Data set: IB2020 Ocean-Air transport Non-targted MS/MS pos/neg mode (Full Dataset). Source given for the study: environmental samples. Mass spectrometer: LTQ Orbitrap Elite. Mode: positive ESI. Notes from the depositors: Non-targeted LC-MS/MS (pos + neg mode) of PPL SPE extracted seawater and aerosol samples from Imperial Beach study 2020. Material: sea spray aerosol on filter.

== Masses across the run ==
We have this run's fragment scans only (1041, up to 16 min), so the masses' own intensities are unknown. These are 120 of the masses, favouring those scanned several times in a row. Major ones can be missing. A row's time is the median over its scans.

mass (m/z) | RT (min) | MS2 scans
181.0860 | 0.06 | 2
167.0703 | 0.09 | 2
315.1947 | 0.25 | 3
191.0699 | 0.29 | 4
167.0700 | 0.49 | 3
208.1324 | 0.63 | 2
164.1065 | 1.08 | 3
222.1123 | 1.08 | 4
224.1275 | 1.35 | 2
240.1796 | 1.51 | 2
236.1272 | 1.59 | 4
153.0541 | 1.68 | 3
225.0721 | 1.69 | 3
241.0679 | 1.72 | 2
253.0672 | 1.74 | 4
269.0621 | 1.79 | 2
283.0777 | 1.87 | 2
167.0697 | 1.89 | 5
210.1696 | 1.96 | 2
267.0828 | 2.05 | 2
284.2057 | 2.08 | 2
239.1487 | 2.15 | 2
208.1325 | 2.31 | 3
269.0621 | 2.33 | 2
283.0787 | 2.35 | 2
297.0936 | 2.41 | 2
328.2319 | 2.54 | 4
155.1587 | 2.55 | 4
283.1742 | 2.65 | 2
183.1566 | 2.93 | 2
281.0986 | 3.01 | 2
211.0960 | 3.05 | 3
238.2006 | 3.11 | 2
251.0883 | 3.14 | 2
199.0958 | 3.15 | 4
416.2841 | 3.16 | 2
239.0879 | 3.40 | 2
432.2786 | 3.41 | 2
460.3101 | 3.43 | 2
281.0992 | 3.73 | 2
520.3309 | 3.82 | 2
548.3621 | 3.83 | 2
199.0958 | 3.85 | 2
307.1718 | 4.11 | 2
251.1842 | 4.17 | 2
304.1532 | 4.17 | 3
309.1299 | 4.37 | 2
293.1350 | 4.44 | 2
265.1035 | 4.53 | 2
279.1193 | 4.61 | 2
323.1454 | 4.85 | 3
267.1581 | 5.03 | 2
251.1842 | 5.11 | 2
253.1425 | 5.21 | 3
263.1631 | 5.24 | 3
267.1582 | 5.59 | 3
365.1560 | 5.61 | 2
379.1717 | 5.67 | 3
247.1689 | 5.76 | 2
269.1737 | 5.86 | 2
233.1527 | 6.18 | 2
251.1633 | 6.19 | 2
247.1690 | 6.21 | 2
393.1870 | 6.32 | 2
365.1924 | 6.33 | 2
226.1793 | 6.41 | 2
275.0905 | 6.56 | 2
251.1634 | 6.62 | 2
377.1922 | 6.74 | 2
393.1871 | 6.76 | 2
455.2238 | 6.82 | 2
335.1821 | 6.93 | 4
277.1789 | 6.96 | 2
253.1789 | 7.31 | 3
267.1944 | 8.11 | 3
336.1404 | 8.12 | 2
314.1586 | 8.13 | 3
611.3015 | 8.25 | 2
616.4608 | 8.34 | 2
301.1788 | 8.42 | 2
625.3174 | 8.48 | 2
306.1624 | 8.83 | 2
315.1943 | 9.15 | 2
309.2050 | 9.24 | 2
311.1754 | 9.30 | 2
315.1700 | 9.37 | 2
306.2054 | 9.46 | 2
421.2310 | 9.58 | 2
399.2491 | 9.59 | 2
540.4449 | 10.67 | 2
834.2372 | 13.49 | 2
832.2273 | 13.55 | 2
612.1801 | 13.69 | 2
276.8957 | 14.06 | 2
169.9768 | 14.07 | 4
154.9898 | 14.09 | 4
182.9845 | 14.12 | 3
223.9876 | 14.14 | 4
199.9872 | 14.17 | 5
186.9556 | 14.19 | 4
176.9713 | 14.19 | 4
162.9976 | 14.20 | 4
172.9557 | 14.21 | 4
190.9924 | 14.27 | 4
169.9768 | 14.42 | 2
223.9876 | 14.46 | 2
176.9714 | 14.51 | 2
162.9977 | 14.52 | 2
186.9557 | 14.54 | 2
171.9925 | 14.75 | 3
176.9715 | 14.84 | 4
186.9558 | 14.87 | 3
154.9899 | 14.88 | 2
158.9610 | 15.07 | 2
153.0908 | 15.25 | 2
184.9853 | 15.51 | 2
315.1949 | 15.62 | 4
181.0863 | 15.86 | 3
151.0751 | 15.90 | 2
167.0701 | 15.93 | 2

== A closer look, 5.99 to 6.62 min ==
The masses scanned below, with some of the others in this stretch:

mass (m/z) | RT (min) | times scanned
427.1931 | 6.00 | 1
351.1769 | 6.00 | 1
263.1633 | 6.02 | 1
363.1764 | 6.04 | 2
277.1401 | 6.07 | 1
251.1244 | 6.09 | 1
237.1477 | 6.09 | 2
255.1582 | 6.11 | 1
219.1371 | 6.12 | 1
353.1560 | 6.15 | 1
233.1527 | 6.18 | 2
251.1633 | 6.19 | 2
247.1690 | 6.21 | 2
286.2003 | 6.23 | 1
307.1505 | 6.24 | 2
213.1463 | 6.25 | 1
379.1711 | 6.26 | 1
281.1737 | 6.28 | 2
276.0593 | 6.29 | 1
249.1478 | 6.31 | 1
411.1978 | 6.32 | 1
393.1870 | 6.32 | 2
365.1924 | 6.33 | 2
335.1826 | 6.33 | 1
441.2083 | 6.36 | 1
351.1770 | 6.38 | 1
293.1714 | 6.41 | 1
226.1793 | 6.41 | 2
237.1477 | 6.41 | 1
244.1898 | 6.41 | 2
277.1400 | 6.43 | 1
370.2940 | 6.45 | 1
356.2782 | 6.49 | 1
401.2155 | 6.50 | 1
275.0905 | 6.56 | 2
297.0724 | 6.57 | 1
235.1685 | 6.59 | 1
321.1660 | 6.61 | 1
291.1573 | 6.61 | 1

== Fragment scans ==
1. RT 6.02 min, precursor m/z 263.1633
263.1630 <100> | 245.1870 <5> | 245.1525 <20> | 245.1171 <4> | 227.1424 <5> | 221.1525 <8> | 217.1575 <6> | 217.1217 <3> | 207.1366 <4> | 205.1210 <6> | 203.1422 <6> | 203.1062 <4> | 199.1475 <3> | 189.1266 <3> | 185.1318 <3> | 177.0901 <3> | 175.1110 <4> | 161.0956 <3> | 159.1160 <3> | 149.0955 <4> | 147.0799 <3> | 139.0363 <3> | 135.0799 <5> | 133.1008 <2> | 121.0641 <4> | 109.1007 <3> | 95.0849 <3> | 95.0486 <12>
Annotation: Ion formula C16H23O3+; adduct and structure open. Confidence 1.00.
Annotated peaks: 263.1630 = C16H23O3+ (precursor); 245.1525 = C16H21O2+ loss of H2O; 227.1424 = C16H19O+ loss of 2 H2O; 221.1525 = C14H21O2+ loss of C2H2O; 217.1575 = C15H21O+ loss of CH2O2; 217.1217 = C14H17O2+ loss of C2H6O; 207.1366 = C13H19O2+ loss of C3H4O; 205.1210 = C13H17O2+ loss of C3H6O; 203.1422 = C14H19O+ loss of C2H4O2; 203.1062 = C13H15O2+ loss of C3H8O; 199.1475 = C15H19+ loss of CH2O2 + H2O; 189.1266 = C13H17O+ loss of C3H6O2; 185.1318 = C14H17+ loss of C2H6O3; 177.0901 = C11H13O2+ loss of C5H10O; 175.1110 = C12H15O+ loss of C4H8O2; 161.0956 = C11H13O+; 159.1160 = C12H15+; 149.0955 = C10H13O+; 147.0799 = C10H11O+; 135.0799 = C9H11O+; 133.1008 = C10H13+; 121.0641 = C8H9O+; 109.1007 = C8H13+; 95.0849 = C7H11+; 95.0486 = C6H7O+

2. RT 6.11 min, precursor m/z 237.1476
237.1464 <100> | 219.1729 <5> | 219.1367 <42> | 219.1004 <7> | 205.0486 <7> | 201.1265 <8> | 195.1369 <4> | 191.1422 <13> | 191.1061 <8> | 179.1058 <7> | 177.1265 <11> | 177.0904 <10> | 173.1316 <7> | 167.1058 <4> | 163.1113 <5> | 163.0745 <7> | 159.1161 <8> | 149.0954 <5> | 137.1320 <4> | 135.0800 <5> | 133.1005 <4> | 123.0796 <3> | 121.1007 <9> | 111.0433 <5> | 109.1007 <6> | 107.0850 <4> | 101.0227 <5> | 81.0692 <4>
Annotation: Ion formula C14H21O3+; adduct and structure open. Confidence 1.00.
Annotated peaks: 237.1464 = C14H21O3+ (precursor); 219.1367 = C14H19O2+ loss of H2O; 201.1265 = C14H17O+ loss of 2 H2O; 195.1369 = C12H19O2+ loss of C2H2O; 191.1422 = C13H19O+ loss of CH2O2; 191.1061 = C12H15O2+ loss of C2H6O; 179.1058 = C11H15O2+ loss of C3H6O; 177.1265 = C12H17O+ loss of C2H4O2; 177.0904 = C11H13O2+ loss of C3H8O; 173.1316 = C13H17+ loss of CH2O2 + H2O; 167.1058 = C10H15O2+ loss of C4H6O; 163.1113 = C11H15O+ loss of C3H6O2; 163.0745 = C10H11O2+ loss of C4H10O; 159.1161 = C12H15+ loss of C2H6O3; 149.0954 = C10H13O+ loss of C4H8O2; 137.1320 = C10H17+; 135.0800 = C9H11O+; 133.1005 = C10H13+; 123.0796 = C8H11O+; 121.1007 = C9H13+; 111.0433 = C6H7O2+; 109.1007 = C8H13+; 107.0850 = C8H11+; 101.0227 = C4H5O3+; 81.0692 = C6H9+

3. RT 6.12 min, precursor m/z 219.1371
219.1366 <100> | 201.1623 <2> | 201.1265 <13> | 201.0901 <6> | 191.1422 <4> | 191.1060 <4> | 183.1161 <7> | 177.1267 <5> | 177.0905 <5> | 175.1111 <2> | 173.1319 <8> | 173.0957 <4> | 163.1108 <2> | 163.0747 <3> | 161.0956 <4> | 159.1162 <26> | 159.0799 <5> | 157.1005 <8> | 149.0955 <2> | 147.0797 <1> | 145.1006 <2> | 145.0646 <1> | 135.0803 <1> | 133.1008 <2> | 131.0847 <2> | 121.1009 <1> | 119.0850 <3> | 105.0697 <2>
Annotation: Ion formula C14H19O2+; adduct and structure open. Confidence 1.00.
Annotated peaks: 219.1366 = C14H19O2+ (precursor); 201.1265 = C14H17O+ loss of H2O; 191.1422 = C13H19O+ loss of CO; 191.1060 = C12H15O2+ loss of C2H4; 183.1161 = C14H15+ loss of 2 H2O; 177.1267 = C12H17O+ loss of C2H2O; 177.0905 = C11H13O2+ loss of C3H6; 175.1111 = C12H15O+ loss of C2H4O; 173.1319 = C13H17+ loss of CH2O2; 173.0957 = C12H13O+ loss of C2H6O; 163.1108 = C11H15O+ loss of C3H4O; 163.0747 = C10H11O2+ loss of C4H8; 161.0956 = C11H13O+ loss of C3H6O; 159.1162 = C12H15+ loss of C2H4O2; 159.0799 = C11H11O+ loss of C3H8O; 157.1005 = C12H13+ loss of C2H6O2; 149.0955 = C10H13O+ loss of C4H6O; 147.0797 = C10H11O+ loss of C4H8O; 145.1006 = C11H13+ loss of C3H6O2; 145.0646 = C10H9O+ loss of C4H10O; 135.0803 = C9H11O+ loss of C5H8O; 133.1008 = C10H13+ loss of C4H6O2; 131.0847 = C10H11+ loss of C4H8O2; 121.1009 = C9H13+ loss of C5H6O2; 119.0850 = C9H11+; 105.0697 = C8H9+

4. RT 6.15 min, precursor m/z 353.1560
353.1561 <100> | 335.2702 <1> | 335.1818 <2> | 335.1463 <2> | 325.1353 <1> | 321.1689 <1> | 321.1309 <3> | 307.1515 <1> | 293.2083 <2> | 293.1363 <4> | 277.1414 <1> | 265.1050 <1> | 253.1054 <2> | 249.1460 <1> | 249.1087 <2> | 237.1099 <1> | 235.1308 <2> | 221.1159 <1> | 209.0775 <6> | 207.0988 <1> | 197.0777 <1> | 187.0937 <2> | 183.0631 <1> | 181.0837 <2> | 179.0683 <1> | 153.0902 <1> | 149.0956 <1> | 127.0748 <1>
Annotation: Ion formula probably C16H26NaO7+. Confidence 0.59.
Annotated peaks: 353.1561 = C16H26NaO7+ (precursor); 293.1363 = C16H21O5+; 277.1414 = C16H21O4+; 265.1050 = C14H17O5+; 253.1054 = C13H17O5+; 249.1460 = C13H22NaO3+; 249.1087 = C12H18NaO4+; 221.1159 = C13H17O3+; 209.0775 = C9H14NaO4+; 207.0988 = C10H16NaO3+; 197.0777 = C8H14NaO4+; 187.0937 = C7H16NaO4+; 181.0837 = C8H14NaO3+; 153.0902 = C9H13O2+; 149.0956 = C10H13O+; 127.0748 = C7H11O2+

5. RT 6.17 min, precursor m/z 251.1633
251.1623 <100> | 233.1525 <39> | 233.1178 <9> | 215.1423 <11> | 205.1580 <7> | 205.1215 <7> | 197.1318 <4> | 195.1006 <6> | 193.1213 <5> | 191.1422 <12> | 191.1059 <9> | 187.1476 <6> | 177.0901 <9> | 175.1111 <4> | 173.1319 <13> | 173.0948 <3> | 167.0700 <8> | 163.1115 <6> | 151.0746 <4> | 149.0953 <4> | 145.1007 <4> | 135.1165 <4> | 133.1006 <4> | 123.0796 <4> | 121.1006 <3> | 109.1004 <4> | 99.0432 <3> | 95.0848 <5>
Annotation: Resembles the [M+H]+ spectrum of Zerumbone epoxide (CC1=CCCC2(C)OC2CC(C)(C)C=CC1=O, m/z 235.1693); the precursor differs by +O. Ion C15H23O3+, neutral C15H22O3. The link is tentative.
Annotated peaks: 251.1623 = C15H23O3+ (precursor); 233.1525 = C15H21O2+ loss of H2O; 215.1423 = C15H19O+ loss of 2 H2O; 205.1580 = C14H21O+ loss of CH2O2; 205.1215 = C13H17O2+ loss of C2H6O; 195.1006 = C11H15O3+ loss of C4H8; 193.1213 = C12H17O2+ loss of C3H6O; 191.1422 = C13H19O+ loss of C2H4O2; 191.1059 = C12H15O2+ loss of C3H8O; 177.0901 = C11H13O2+ loss of C4H10O; 175.1111 = C12H15O+ loss of C3H8O2; 173.1319 = C13H17+ loss of C2H6O3; 173.0948 = C12H13O+; 163.1115 = C11H15O+ loss of C4H8O2; 151.0746 = C9H11O2+; 149.0953 = C10H13O+; 145.1007 = C11H13+; 135.1165 = C10H15+; 133.1006 = C10H13+; 123.0796 = C8H11O+; 121.1006 = C9H13+; 95.0848 = C7H11+

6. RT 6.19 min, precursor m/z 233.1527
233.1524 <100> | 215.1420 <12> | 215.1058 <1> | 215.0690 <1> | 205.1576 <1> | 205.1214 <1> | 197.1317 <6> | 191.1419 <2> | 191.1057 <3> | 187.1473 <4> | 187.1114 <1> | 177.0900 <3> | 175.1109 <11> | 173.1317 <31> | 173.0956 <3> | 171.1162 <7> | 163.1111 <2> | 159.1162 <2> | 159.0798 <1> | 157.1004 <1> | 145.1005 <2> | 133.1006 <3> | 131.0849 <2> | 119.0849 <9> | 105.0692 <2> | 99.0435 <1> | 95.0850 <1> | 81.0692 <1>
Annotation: Elutes with scan 5, and together they fit one molecule, C15H22O3, as [M+H]+ there and [M+H-H2O]+ here. The ion is then C15H21O2+.
Annotated peaks: 233.1524 = C15H21O2+ (precursor); 215.1420 = C15H19O+ loss of H2O; 197.1317 = C15H17+ loss of 2 H2O; 191.1419 = C13H19O+ loss of C2H2O; 191.1057 = C12H15O2+ loss of C3H6; 187.1473 = C14H19+ loss of CH2O2; 177.0900 = C11H13O2+ loss of C4H8; 175.1109 = C12H15O+ loss of C3H6O; 173.1317 = C13H17+ loss of C2H4O2; 173.0956 = C12H13O+ loss of C3H8O; 171.1162 = C13H15+ loss of C2H6O2; 163.1111 = C11H15O+ loss of C4H6O; 159.1162 = C12H15+ loss of C3H6O2; 157.1004 = C12H13+ loss of C3H8O2; 145.1005 = C11H13+ loss of C4H8O2; 133.1006 = C10H13+; 131.0849 = C10H11+; 119.0849 = C9H11+; 105.0692 = C8H9+; 95.0850 = C7H11+

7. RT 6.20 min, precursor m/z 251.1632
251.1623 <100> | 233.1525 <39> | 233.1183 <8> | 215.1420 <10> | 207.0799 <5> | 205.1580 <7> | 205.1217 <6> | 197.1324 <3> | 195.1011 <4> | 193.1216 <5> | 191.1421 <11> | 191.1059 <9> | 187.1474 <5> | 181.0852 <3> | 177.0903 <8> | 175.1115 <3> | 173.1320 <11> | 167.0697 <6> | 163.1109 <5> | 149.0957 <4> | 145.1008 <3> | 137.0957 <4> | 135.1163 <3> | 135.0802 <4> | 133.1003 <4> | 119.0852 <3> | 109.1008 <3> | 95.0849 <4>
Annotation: Likely formula C15H22O3 ([M+H]+, ion C15H23O3+). Confidence 0.91.
Annotated peaks: 251.1623 = C15H23O3+ (precursor); 233.1525 = C15H21O2+ loss of H2O; 215.1420 = C15H19O+ loss of 2 H2O; 205.1580 = C14H21O+ loss of CH2O2; 205.1217 = C13H17O2+ loss of C2H6O; 197.1324 = C15H17+ loss of 3 H2O; 195.1011 = C11H15O3+ loss of C4H8; 193.1216 = C12H17O2+ loss of C3H6O; 191.1421 = C13H19O+ loss of C2H4O2; 191.1059 = C12H15O2+ loss of C3H8O; 187.1474 = C14H19+ loss of CH2O2 + H2O; 181.0852 = C10H13O3+ loss of C5H10; 177.0903 = C11H13O2+ loss of C4H10O; 175.1115 = C12H15O+ loss of C3H8O2; 173.1320 = C13H17+ loss of C2H6O3; 167.0697 = C9H11O3+ loss of C6H12; 163.1109 = C11H15O+ loss of C4H8O2; 149.0957 = C10H13O+; 145.1008 = C11H13+; 137.0957 = C9H13O+; 135.1163 = C10H15+; 135.0802 = C9H11O+; 133.1003 = C10H13+; 119.0852 = C9H11+; 109.1008 = C8H13+; 95.0849 = C7H11+

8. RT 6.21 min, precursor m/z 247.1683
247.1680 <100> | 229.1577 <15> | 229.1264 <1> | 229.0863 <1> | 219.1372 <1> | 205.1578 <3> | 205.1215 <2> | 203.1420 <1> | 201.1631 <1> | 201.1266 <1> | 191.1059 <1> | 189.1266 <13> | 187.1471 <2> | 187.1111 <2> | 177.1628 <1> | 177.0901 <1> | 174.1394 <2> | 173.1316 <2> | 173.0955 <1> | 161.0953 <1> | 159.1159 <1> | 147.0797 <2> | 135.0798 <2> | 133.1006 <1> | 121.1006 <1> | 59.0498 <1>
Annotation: Ion formula C16H23O2+; adduct and structure open. Confidence 1.00.
Annotated peaks: 247.1680 = C16H23O2+ (precursor); 229.1577 = C16H21O+ loss of H2O; 205.1578 = C14H21O+ loss of C2H2O; 205.1215 = C13H17O2+ loss of C3H6; 203.1420 = C14H19O+ loss of C2H4O; 201.1631 = C15H21+ loss of CH2O2; 201.1266 = C14H17O+ loss of C2H6O; 191.1059 = C12H15O2+ loss of C4H8; 189.1266 = C13H17O+ loss of C3H6O; 187.1471 = C14H19+ loss of C2H4O2; 187.1111 = C13H15O+ loss of C3H8O; 177.1628 = C13H21+ loss of C3H2O2; 177.0901 = C11H13O2+ loss of C5H10; 174.1394 = C13H18+•; 173.1316 = C13H17+ loss of C3H6O2; 173.0955 = C12H13O+ loss of C4H10O; 159.1159 = C12H15+ loss of C4H8O2; 147.0797 = C10H11O+; 135.0798 = C9H11O+; 133.1006 = C10H13+; 121.1006 = C9H13+; 59.0498 = C3H7O+

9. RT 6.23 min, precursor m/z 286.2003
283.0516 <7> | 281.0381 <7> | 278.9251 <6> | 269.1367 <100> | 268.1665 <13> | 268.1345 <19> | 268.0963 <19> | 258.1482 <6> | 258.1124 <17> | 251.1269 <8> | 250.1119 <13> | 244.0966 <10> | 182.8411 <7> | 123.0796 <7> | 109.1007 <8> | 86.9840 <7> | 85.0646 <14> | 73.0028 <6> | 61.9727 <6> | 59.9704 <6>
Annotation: Ion formula C15H28NO4+; adduct and structure open. This scan alone may not settle the call.

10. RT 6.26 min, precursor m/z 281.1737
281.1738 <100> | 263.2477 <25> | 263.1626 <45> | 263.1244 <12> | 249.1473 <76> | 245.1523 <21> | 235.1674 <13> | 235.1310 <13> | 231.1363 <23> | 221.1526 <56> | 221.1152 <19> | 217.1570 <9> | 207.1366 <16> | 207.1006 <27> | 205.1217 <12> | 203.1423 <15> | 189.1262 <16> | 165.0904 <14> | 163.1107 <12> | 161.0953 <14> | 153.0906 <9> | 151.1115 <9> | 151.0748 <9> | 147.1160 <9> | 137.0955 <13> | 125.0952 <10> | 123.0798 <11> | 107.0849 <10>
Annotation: Ion formula C16H25O4+; adduct and structure open. Confidence 1.00.
Annotated peaks: 281.1738 = C16H25O4+ (precursor); 263.1626 = C16H23O3+ loss of H2O; 249.1473 = C15H21O3+ loss of CH4O; 245.1523 = C16H21O2+ loss of 2 H2O; 235.1674 = C15H23O2+ loss of CH2O2; 235.1310 = C14H19O3+ loss of C2H6O; 231.1363 = C15H19O2+; 221.1526 = C14H21O2+ loss of C2H4O2; 217.1570 = C15H21O+ loss of CH2O2 + H2O; 207.1366 = C13H19O2+ loss of C3H6O2; 207.1006 = C12H15O3+ loss of C4H10O; 205.1217 = C13H17O2+ loss of C3H8O2; 203.1423 = C14H19O+ loss of C2H6O3; 189.1262 = C13H17O+ loss of C3H8O3; 165.0904 = C10H13O2+; 163.1107 = C11H15O+; 161.0953 = C11H13O+; 153.0906 = C9H13O2+; 151.1115 = C10H15O+; 151.0748 = C9H11O2+; 147.1160 = C11H15+; 137.0955 = C9H13O+; 125.0952 = C8H13O+; 123.0798 = C8H11O+; 107.0849 = C8H11+

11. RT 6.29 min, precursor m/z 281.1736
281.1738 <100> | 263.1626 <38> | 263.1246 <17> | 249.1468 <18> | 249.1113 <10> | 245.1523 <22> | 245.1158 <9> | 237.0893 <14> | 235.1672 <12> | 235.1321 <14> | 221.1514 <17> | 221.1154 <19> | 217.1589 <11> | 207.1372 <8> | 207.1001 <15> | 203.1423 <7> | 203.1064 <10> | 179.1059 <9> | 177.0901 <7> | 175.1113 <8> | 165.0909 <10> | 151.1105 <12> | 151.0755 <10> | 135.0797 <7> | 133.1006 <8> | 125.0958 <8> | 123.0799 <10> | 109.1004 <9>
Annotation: Ion formula C16H25O4+; adduct and structure open. Confidence 1.00.
Annotated peaks: 281.1738 = C16H25O4+ (precursor); 263.1626 = C16H23O3+ loss of H2O; 249.1468 = C15H21O3+ loss of CH4O; 245.1523 = C16H21O2+ loss of 2 H2O; 235.1321 = C14H19O3+ loss of C2H6O; 221.1154 = C13H17O3+ loss of C3H8O; 207.1372 = C13H19O2+ loss of C3H6O2; 207.1001 = C12H15O3+ loss of C4H10O; 203.1423 = C14H19O+ loss of C2H6O3; 203.1064 = C13H15O2+; 179.1059 = C11H15O2+; 177.0901 = C11H13O2+; 175.1113 = C12H15O+; 165.0909 = C10H13O2+; 151.1105 = C10H15O+; 151.0755 = C9H11O2+; 135.0797 = C9H11O+; 133.1006 = C10H13+; 125.0958 = C8H13O+; 123.0799 = C8H11O+; 109.1004 = C8H13+

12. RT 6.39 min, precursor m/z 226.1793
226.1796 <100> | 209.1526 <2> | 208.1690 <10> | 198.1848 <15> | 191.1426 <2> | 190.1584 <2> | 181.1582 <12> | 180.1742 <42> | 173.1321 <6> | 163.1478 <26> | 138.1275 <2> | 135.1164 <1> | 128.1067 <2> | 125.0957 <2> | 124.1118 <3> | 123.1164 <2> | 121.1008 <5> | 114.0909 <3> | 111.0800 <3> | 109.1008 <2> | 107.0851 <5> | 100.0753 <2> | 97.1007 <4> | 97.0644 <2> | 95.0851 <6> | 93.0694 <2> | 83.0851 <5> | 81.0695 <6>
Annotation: Ion formula C13H24NO2+; adduct and structure open. Confidence 1.00.
Annotated peaks: 226.1796 = C13H24NO2+ (precursor); 209.1526 = C13H21O2+ loss of NH3; 208.1690 = C13H22NO+ loss of H2O; 198.1848 = C12H24NO+ loss of CO; 191.1426 = C13H19O+ loss of H2O + NH3; 190.1584 = C13H20N+ loss of 2 H2O; 181.1582 = C12H21O+ loss of CH3NO; 180.1742 = C12H22N+ loss of CH2O2; 173.1321 = C13H17+ loss of 2 H2O + NH3; 163.1478 = C12H19+ loss of CH5NO2; 138.1275 = C9H16N+ loss of C4H8O2; 128.1067 = C7H14NO+ loss of C6H10O; 125.0957 = C8H13O+; 124.1118 = C8H14N+; 121.1008 = C9H13+; 114.0909 = C6H12NO+; 111.0800 = C7H11O+; 109.1008 = C8H13+; 107.0851 = C8H11+; 100.0753 = C5H10NO+; 97.1007 = C7H13+; 97.0644 = C6H9O+; 95.0851 = C7H11+; 93.0694 = C7H9+; 83.0851 = C6H11+; 81.0695 = C6H9+

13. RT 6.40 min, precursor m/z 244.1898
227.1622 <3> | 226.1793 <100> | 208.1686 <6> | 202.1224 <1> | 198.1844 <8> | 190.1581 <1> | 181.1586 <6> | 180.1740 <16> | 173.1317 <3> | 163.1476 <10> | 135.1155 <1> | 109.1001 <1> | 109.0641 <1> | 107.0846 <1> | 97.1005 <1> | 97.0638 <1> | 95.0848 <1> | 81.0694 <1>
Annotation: Likely formula C13H25NO3 ([M+H]+, ion C13H26NO3+). Confidence 0.97.
Structure candidates for C13H25NO3 [M+H]+, most likely first: 13-amino-13-oxotridecanoic acid, NC(=O)CCCCCCCCCCCC(=O)O (in silico), p=0.21; not listed, p=0.79
Annotated peaks: 226.1793 = C13H24NO2+ loss of H2O; 208.1686 = C13H22NO+ loss of 2 H2O; 198.1844 = C12H24NO+ loss of CH2O2; 181.1586 = C12H21O+ loss of CH5NO2; 180.1740 = C12H22N+ loss of CH2O2 + H2O; 163.1476 = C12H19+

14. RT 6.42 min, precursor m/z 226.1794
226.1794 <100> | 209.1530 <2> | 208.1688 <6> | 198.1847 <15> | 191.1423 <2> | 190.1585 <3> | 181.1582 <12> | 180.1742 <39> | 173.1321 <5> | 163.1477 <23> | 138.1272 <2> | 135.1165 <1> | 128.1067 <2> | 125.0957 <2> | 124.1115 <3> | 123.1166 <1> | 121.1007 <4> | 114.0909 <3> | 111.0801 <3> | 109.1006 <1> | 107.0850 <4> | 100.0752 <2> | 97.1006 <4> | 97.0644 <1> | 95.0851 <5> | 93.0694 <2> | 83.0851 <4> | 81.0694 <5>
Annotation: Comes out with scan 13, and the two masses fit one molecule, C13H25NO3, as [M+H]+ there and [M+H-H2O]+ here. That would make the ion C13H24NO2+.
Annotated peaks: 226.1794 = C13H24NO2+ (precursor); 209.1530 = C13H21O2+ loss of NH3; 208.1688 = C13H22NO+ loss of H2O; 198.1847 = C12H24NO+ loss of CO; 191.1423 = C13H19O+ loss of H2O + NH3; 190.1585 = C13H20N+ loss of 2 H2O; 181.1582 = C12H21O+ loss of CH3NO; 180.1742 = C12H22N+ loss of CH2O2; 173.1321 = C13H17+ loss of 2 H2O + NH3; 163.1477 = C12H19+ loss of CH5NO2; 138.1272 = C9H16N+ loss of C4H8O2; 128.1067 = C7H14NO+ loss of C6H10O; 125.0957 = C8H13O+; 124.1115 = C8H14N+; 121.1007 = C9H13+; 114.0909 = C6H12NO+; 111.0801 = C7H11O+; 107.0850 = C8H11+; 100.0752 = C5H10NO+; 97.1006 = C7H13+; 95.0851 = C7H11+; 83.0851 = C6H11+; 81.0694 = C6H9+

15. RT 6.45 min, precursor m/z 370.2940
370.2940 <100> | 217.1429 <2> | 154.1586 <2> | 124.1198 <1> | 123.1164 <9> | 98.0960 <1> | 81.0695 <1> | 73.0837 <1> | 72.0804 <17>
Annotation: Formula C21H39NO4, ion [M+H]+. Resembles Methyl 1,2,2,6,6-pentamethyl-4-piperidinyl sebacate (COC(=O)CCCCCCCCC(=O)OC1CC(C)(C)N(C)C(C)(C)C1) but not peak for peak; possibly an isomer.
Annotated peaks: 370.2940 = C21H40NO4+ (precursor); 154.1586 = C10H20N+; 123.1164 = C9H15+; 98.0960 = C6H12N+; 81.0695 = C6H9+; 72.0804 = C4H10N+

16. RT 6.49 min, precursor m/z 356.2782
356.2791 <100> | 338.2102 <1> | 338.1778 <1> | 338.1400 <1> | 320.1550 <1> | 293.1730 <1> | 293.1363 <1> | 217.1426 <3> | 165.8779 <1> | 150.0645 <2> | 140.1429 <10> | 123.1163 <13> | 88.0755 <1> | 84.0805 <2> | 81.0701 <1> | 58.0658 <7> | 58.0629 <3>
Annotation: Likely formula C20H37NO4 ([M+H]+, ion C20H38NO4+). Confidence 0.92. Likely class: Fatty Acyls. This scan alone may not settle the call.
Structure candidates for C20H37NO4 [M+H]+, most likely first: COC(=O)CCCCCCCCC(=O)OC1CC(C)(C)NC(C)(C)C1 (in silico), p=0.16; not listed, p=0.84
Annotated peaks: 356.2791 = C20H38NO4+ (precursor); 217.1426 = C11H21O4+; 140.1429 = C9H18N+; 123.1163 = C9H15+; 88.0755 = C4H10NO+; 84.0805 = C5H10N+; 81.0701 = C6H9+; 58.0658 = C3H8N+

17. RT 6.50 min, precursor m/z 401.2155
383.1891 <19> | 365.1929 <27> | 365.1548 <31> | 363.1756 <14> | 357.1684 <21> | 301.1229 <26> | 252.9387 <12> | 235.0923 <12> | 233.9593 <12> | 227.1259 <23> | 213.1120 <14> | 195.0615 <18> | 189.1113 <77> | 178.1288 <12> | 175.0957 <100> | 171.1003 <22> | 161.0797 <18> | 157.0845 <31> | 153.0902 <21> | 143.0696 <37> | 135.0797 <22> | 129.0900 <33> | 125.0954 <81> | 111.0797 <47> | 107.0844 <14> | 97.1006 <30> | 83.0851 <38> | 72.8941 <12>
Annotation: Ion formula probably C20H33O8+. Confidence 0.61.
Annotated peaks: 227.1259 = C12H19O4+; 213.1120 = C11H17O4+; 189.1113 = C9H17O4+; 175.0957 = C8H15O4+; 171.1003 = C9H15O3+; 161.0797 = C7H13O4+; 157.0845 = C8H13O3+; 153.0902 = C9H13O2+; 143.0696 = C7H11O3+; 135.0797 = C9H11O+; 129.0900 = C7H13O2+; 125.0954 = C8H13O+; 111.0797 = C7H11O+; 107.0844 = C8H11+; 97.1006 = C7H13+; 83.0851 = C6H11+

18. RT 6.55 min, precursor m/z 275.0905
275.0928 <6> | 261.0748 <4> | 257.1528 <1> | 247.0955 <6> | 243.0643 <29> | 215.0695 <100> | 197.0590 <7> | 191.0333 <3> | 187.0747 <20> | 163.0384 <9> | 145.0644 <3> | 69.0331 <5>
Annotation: Ion formula C15H15O5+; adduct and structure open. Confidence 1.00.
Annotated peaks: 275.0928 = C15H15O5+ (precursor); 247.0955 = C14H15O4+ loss of CO; 243.0643 = C14H11O4+ loss of CH4O; 215.0695 = C13H11O3+ loss of C2H4O2; 197.0590 = C13H9O2+ loss of C2H6O3; 187.0747 = C12H11O2+ loss of C3H4O3; 163.0384 = C9H7O3+; 69.0331 = C4H5O+

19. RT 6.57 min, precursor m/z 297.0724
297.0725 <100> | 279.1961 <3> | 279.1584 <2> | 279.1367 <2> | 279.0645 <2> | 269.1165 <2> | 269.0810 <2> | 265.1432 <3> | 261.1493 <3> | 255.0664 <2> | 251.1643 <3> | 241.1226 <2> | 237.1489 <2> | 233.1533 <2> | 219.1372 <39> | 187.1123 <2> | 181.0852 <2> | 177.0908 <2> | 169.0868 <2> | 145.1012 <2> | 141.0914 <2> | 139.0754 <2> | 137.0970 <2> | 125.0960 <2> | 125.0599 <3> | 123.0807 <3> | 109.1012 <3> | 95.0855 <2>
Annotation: Ion formula C15H14NaO5+; adduct and structure open. Another ion of the same compound would help confirm this.

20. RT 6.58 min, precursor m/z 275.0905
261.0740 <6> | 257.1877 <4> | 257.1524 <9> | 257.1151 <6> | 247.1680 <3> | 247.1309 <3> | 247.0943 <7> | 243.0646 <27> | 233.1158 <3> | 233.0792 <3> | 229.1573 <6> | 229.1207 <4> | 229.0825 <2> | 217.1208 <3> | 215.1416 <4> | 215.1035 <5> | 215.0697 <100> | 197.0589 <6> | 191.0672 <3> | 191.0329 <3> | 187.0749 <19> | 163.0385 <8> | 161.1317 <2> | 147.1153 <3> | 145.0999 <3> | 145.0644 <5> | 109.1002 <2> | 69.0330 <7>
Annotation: Ion formula C15H15O5+; adduct and structure open. Confidence 1.00.
Annotated peaks: 261.0740 = C14H13O5+ loss of CH2; 243.0646 = C14H11O4+ loss of CH4O; 215.0697 = C13H11O3+ loss of C2H4O2; 197.0589 = C13H9O2+ loss of C2H6O3; 187.0749 = C12H11O2+ loss of C3H4O3; 163.0385 = C9H7O3+; 145.0644 = C10H9O+; 69.0330 = C4H5O+

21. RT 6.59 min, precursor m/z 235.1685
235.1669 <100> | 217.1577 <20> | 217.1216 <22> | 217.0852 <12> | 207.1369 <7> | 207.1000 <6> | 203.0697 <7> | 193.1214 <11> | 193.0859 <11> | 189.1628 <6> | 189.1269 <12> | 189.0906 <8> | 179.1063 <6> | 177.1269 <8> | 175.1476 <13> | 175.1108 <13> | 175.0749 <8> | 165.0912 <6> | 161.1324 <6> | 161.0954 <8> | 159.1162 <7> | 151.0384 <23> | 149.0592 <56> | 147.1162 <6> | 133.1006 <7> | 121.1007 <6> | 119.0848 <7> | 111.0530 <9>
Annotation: Ion formula C15H23O2+; adduct and structure open. Confidence 1.00.
Annotated peaks: 235.1669 = C15H23O2+ (precursor); 217.1577 = C15H21O+ loss of H2O; 207.1369 = C13H19O2+ loss of C2H4; 193.1214 = C12H17O2+ loss of C3H6; 189.1628 = C14H21+ loss of CH2O2; 189.1269 = C13H17O+ loss of C2H6O; 179.1063 = C11H15O2+ loss of C4H8; 177.1269 = C12H17O+ loss of C3H6O; 175.1476 = C13H19+ loss of C2H4O2; 175.1108 = C12H15O+ loss of C3H8O; 165.0912 = C10H13O2+ loss of C5H10; 161.1324 = C12H17+ loss of C3H6O2; 161.0954 = C11H13O+ loss of C4H10O; 159.1162 = C12H15+ loss of C3H8O2; 149.0592 = C9H9O2+ loss of C6H14; 147.1162 = C11H15+ loss of C4H8O2; 133.1006 = C10H13+; 121.1007 = C9H13+; 119.0848 = C9H11+

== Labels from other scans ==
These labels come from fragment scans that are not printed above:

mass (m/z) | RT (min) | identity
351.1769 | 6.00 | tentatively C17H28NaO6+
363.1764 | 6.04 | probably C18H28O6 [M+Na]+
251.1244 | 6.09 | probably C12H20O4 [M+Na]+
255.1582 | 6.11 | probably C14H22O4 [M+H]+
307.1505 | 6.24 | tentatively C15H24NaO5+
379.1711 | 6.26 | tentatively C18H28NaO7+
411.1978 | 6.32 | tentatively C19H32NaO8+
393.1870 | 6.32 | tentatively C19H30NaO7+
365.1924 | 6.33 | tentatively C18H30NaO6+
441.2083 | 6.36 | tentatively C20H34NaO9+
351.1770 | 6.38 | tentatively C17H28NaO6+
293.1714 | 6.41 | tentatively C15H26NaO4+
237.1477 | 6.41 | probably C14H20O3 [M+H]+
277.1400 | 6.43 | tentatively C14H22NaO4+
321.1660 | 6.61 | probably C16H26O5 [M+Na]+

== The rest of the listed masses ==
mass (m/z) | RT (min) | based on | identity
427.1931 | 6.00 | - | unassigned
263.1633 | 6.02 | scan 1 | C16H23O3+
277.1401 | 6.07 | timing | probably [M+Na]+ of the molecule that gives 255.1582 (C14H22O4)
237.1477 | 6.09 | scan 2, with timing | probably [M+H-H2O]+ of the molecule that gives 255.1582 (C14H22O4)
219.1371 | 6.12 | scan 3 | C14H19O2+
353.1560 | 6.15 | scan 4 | tentatively C16H26NaO7+
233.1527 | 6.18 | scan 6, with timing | probably [M+H-H2O]+ of the molecule that gives 251.1633 (C15H22O3)
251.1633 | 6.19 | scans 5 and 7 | probably C15H22O3 [M+H]+
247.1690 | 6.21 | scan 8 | C16H23O2+
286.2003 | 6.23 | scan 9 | probably C15H28NO4+
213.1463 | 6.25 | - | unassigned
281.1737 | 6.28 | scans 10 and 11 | C16H25O4+
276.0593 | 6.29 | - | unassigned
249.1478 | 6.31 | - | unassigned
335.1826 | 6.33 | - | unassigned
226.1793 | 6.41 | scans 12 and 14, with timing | probably [M+H-H2O]+ of the molecule that gives 244.1898 (C13H25NO3)
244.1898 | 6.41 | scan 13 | probably C13H25NO3 [M+H]+
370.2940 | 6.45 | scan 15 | tentatively Methyl 1,2,2,6,6-pentamethyl-4-piperidinyl sebacate or an isomer, C21H39NO4 [M+H]+, usually a lab contaminant
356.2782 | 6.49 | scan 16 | probably C20H37NO4 [M+H]+
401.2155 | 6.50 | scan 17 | tentatively C20H33O8+
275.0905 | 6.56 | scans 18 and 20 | C15H15O5+
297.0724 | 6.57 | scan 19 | probably C15H14NaO5+
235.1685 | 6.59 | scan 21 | C15H23O2+
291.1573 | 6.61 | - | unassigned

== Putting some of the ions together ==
- At 6.11 min, 3 masses probably come from one molecule, C14H22O4: 255.1582 [M+H]+, 277.1401 [M+Na]+ and 237.1477 [M+H-H2O]+.
- At 6.19 min, 2 masses probably come from one molecule, C15H22O3: 251.1633 [M+H]+ and 233.1527 [M+H-H2O]+.
- At 6.41 min, 2 masses probably come from one molecule, C13H25NO3: 244.1898 [M+H]+ and 226.1793 [M+H-H2O]+.